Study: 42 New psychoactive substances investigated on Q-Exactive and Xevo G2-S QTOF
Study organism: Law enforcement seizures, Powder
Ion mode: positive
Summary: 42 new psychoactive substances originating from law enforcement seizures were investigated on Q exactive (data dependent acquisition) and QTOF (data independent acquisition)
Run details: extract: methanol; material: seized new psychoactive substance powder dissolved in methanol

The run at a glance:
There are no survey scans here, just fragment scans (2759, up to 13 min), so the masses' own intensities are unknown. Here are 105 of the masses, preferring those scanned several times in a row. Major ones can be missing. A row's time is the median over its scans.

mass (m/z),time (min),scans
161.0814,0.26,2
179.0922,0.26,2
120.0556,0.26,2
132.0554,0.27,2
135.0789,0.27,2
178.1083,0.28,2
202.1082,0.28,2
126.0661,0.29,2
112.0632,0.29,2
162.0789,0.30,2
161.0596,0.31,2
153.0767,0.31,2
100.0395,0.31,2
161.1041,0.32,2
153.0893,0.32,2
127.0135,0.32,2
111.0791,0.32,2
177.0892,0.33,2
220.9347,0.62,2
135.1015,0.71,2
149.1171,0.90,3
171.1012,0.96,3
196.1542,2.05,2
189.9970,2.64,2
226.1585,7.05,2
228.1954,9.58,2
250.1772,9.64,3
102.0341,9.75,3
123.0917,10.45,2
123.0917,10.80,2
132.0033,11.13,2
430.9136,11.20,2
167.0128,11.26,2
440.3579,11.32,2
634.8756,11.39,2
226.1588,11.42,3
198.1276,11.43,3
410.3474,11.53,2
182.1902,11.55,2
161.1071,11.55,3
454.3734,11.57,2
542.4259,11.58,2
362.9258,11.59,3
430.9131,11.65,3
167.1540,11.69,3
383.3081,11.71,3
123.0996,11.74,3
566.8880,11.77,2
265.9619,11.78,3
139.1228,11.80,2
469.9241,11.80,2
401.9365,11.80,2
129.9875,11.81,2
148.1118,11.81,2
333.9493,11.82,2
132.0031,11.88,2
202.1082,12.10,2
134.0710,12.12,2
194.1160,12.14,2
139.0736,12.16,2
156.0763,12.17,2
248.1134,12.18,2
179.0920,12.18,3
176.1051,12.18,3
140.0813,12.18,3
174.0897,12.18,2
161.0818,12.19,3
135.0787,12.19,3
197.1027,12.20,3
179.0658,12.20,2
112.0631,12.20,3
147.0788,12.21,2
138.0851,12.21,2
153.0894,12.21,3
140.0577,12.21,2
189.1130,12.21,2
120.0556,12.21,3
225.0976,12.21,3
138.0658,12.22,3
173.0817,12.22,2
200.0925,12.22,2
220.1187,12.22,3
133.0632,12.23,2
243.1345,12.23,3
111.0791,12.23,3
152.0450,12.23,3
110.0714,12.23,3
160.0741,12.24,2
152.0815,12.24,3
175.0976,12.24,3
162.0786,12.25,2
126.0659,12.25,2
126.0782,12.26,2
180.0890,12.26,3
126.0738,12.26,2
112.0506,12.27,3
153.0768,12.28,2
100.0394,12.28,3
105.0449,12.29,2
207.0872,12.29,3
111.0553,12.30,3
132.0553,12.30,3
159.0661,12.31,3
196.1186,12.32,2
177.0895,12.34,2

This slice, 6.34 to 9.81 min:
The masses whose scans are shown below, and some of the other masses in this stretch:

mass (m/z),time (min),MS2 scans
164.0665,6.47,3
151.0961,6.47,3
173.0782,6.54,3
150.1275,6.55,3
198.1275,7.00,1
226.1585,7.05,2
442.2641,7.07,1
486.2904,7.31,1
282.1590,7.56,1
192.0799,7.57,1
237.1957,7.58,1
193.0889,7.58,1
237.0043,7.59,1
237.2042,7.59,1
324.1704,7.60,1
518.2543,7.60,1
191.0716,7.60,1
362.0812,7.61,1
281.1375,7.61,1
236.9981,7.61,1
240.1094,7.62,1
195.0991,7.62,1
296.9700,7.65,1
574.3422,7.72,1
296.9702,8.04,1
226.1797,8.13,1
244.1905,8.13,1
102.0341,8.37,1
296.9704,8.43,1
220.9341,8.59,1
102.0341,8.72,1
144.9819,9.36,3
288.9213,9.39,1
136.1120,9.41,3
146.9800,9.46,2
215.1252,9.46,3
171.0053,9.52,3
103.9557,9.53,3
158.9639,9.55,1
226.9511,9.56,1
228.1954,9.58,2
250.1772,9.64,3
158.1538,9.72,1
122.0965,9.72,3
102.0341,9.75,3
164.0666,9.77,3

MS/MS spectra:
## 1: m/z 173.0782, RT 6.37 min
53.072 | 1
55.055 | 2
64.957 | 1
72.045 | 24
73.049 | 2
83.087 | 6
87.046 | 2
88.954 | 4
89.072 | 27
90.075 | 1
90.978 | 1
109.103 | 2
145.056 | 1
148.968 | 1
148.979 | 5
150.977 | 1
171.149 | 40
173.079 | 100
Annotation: Tentative composition C6H14NaO4+. Another ion of the same compound would help confirm this.

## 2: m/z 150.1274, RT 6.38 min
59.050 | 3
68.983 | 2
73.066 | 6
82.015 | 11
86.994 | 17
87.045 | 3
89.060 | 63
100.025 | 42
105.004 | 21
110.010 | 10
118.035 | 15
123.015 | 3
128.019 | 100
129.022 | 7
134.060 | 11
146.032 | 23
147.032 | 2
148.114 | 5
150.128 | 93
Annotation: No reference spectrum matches. No formula scored well.

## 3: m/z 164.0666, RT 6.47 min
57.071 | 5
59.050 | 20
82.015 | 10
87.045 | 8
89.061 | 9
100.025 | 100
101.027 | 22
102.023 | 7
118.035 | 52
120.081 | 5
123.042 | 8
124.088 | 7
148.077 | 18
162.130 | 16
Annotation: Reads as magnesium adduct ion (MgC6H10N3O+). A better scan would help confirm this. (p = 0.85)

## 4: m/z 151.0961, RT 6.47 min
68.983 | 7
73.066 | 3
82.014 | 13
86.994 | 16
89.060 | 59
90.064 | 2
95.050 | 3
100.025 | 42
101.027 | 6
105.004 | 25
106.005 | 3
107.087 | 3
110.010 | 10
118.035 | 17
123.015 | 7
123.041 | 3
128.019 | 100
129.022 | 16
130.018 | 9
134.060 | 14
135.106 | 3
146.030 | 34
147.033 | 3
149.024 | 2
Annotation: Ion formula C6H15O4+; adduct and structure open. Much of the strong signal is not assigned to this ion.

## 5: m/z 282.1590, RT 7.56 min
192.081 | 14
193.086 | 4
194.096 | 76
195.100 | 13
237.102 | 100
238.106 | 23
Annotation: Ion C17H20N3O+, likely [M+H]+ of C17H19N3O; structure open. (p = 0.99). Likely class: Benzazepines.
Possible structures for C17H19N3O [M+H]+ (probability): CN(C)C1Cc2ccccc2N(C(N)=O)c2ccccc21 (in silico): 0.14; something else: 0.86
Peak assignments: 237.102 C15H13N2O+ (C2H7N lost); 194.096 C14H12N+ (C3H8N2O lost); 192.081 C14H10N+ (C3H10N2O lost)

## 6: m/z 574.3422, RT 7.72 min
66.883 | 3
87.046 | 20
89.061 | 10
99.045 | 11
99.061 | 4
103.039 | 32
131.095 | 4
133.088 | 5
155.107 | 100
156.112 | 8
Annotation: Ion C25H52NO13+, likely [M+NH4]+ of C25H48O13; structure open. (p = 0.96).
Peak assignments: 155.107 C9H15O2+; 133.088 C6H13O3+; 103.039 C4H7O3+; 99.045 C5H7O2+; 89.061 C4H9O2+; 87.046 C4H7O2+

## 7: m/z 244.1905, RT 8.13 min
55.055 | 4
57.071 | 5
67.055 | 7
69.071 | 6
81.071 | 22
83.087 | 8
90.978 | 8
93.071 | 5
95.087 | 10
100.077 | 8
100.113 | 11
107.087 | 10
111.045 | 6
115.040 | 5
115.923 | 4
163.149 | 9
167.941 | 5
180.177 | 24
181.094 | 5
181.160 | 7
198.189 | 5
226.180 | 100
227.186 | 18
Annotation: Ion C13H26NO3+, likely [M+H]+ of C13H25NO3; structure open. (p = 0.93). Likely class: Fatty Acyls.
Possible structures for C13H25NO3 [M+H]+ (probability): 13-amino-13-oxotridecanoic acid, NC(=O)CCCCCCCCCCCC(=O)O (in silico): 0.21; something else: 0.79
Peak assignments: 226.180 C13H24NO2+ (H2O lost); 181.160 C12H21O+ (CH5NO2 lost); 180.177 C12H22N+ (CH2O2 + H2O lost); 163.149 C12H19+; 115.040 C5H7O3+ (C8H19N lost); 111.045 C6H7O2+; 107.087 C8H11+; 100.113 C6H14N+ (C7H12O3 lost); 100.077 C5H10NO+ (C8H16O2 lost); 95.087 C7H11+ (C6H15NO3 lost); 93.071 C7H9+; 83.087 C6H11+ (C7H15NO3 lost); 81.071 C6H9+ (C7H17NO3 lost); 69.071 C5H9+ (C8H17NO3 lost); 67.055 C5H7+ (C8H19NO3 lost); 57.071 C4H9+ (C9H17NO3 lost); 55.055 C4H7+ (C9H19NO3 lost)

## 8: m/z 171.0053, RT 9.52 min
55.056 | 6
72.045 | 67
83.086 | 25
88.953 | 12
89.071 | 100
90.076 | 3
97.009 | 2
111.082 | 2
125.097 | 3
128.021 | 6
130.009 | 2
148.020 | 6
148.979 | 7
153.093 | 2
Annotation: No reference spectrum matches. No formula scored well.

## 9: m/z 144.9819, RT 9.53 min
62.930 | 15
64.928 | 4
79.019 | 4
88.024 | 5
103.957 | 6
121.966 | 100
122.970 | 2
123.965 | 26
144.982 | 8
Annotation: Reads as inorganic or metal-containing ion. (p = 0.80)

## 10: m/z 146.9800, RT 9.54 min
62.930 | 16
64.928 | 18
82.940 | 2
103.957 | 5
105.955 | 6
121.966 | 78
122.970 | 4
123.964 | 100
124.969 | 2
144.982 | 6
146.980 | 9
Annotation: Reads as inorganic or metal-containing ion. (p = 0.80)

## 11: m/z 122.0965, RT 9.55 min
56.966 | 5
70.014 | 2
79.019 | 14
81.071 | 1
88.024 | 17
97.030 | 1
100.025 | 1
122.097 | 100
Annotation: Tentative composition C8H12N+. A better scan would help confirm this.

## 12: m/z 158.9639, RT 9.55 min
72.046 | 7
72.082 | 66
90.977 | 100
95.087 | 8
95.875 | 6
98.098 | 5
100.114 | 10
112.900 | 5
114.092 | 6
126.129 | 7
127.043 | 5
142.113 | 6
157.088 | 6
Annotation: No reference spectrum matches. No formula scored well.

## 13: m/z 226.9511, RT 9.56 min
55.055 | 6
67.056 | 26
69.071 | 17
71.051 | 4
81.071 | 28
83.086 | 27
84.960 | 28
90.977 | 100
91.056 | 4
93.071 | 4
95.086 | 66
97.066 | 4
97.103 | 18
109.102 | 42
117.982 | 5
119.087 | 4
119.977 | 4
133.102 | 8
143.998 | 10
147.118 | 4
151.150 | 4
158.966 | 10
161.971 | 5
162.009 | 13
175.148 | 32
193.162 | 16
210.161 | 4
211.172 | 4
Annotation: Reads as salt cluster ion. (p = 0.95)

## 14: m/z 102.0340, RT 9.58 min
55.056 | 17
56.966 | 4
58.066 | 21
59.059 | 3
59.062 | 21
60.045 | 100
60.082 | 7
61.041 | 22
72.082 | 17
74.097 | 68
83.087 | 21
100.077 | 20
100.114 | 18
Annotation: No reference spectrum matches. No formula scored well.

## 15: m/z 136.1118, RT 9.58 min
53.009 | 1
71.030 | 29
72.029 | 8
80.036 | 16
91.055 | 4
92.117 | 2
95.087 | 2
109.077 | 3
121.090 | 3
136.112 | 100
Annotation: Ion formula C9H14N+; adduct and structure open.

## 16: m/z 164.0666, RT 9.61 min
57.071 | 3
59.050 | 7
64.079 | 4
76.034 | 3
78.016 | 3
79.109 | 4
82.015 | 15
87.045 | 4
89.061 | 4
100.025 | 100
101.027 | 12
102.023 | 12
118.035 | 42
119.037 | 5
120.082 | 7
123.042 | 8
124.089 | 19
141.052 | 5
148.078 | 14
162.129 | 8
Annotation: Reads as magnesium adduct ion (MgC6H10N3O+). A better scan would help confirm this. (p = 0.85)

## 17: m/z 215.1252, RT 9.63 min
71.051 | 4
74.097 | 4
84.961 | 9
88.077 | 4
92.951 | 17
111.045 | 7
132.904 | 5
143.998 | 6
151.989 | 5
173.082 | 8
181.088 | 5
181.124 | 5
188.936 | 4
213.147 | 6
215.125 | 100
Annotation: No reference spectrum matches. No formula scored well.

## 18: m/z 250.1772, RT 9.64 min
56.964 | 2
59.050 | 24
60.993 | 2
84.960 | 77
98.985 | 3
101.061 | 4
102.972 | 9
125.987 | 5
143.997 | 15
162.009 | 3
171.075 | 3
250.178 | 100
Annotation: Tentative composition C13H25NNaO2+. Another ion of the same compound would help confirm this.

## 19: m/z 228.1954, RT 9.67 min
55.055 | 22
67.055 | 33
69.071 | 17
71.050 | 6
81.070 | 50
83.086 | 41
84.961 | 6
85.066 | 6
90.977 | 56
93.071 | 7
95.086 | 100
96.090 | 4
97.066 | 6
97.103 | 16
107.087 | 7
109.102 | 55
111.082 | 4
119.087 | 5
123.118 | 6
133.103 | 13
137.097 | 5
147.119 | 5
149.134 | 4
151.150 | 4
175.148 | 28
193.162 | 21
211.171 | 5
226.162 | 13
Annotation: Ion formula C13H26NO2+; adduct and structure open. (p = 1.00).
Peak assignments: 211.171 C13H23O2+ (NH3 lost); 175.148 C13H19+ (2 H2O + NH3 lost); 151.150 C11H19+ (C2H7NO2 lost); 149.134 C11H17+; 147.119 C11H15+; 133.103 C10H13+; 123.118 C9H15+ (C4H11NO2 lost); 119.087 C9H11+; 111.082 C7H11O+ (C6H15NO lost); 109.102 C8H13+ (C5H13NO2 lost); 107.087 C8H11+; 97.103 C7H13+ (C6H13NO2 lost); 97.066 C6H9O+ (C7H17NO lost); 95.086 C7H11+ (C6H15NO2 lost); 93.071 C7H9+; 85.066 C5H9O+ (C8H17NO lost); 83.086 C6H11+ (C7H15NO2 lost); 81.070 C6H9+ (C7H17NO2 lost); 71.050 C4H7O+ (C9H19NO lost); 69.071 C5H9+ (C8H17NO2 lost); 67.055 C5H7+ (C8H19NO2 lost); 55.055 C4H7+ (C9H19NO2 lost)

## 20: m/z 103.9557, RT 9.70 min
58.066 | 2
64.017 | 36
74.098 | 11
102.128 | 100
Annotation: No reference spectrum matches. No formula scored well.

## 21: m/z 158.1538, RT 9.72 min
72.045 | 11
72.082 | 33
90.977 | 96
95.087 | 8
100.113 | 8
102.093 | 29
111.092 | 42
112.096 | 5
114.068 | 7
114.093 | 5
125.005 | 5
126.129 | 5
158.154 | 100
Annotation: Ion C9H20NO+, likely [M+H]+ of C9H19NO; structure open.

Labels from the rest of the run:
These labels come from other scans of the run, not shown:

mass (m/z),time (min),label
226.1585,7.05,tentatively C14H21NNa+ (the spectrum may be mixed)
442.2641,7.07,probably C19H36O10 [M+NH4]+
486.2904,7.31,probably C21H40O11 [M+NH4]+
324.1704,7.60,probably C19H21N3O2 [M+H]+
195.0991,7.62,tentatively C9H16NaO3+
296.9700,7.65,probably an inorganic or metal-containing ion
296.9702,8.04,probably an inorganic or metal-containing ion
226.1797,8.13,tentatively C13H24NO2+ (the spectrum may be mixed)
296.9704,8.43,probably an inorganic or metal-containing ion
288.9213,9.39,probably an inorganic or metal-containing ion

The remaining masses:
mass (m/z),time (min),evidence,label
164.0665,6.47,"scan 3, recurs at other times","probably a magnesium adduct ion (perhaps background, or a peak's tail)"
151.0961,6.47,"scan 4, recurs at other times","probably C6H15O4+ (the spectrum may be mixed) (perhaps background, or a peak's tail)"
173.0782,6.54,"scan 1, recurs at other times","tentatively C6H14NaO4+ (perhaps background, or a peak's tail)"
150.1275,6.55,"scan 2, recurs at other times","unknown (perhaps background, or a peak's tail)"
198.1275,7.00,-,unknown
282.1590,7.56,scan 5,probably C17H19N3O [M+H]+
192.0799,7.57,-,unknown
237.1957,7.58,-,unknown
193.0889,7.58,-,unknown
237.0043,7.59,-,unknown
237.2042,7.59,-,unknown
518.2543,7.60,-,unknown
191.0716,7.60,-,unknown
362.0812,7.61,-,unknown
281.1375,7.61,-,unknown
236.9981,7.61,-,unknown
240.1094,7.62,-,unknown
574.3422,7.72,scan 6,probably C25H48O13 [M+NH4]+
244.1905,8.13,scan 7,probably C13H25NO3 [M+H]+
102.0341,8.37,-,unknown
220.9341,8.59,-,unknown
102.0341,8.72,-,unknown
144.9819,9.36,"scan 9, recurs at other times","probably an inorganic or metal-containing ion (perhaps background, or a peak's tail)"
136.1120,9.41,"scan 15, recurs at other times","probably C9H14N+ (perhaps background, or a peak's tail)"
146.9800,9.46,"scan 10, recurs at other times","probably an inorganic or metal-containing ion (perhaps background, or a peak's tail)"
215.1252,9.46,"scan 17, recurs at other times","unknown (perhaps background, or a peak's tail)"
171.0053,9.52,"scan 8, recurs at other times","unknown (perhaps background, or a peak's tail)"
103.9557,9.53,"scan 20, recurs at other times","unknown (perhaps background, or a peak's tail)"
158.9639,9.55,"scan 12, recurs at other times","unknown (perhaps background, or a peak's tail)"
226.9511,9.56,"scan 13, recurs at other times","probably a salt cluster ion (perhaps background, or a peak's tail)"
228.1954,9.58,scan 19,C13H26NO2+
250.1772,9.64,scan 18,tentatively C13H25NNaO2+
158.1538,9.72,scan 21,probably C9H19NO [M+H]+
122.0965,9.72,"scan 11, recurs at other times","tentatively C8H12N+ (perhaps background, or a peak's tail)"
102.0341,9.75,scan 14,unknown
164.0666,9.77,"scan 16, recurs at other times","probably a magnesium adduct ion (perhaps background, or a peak's tail)"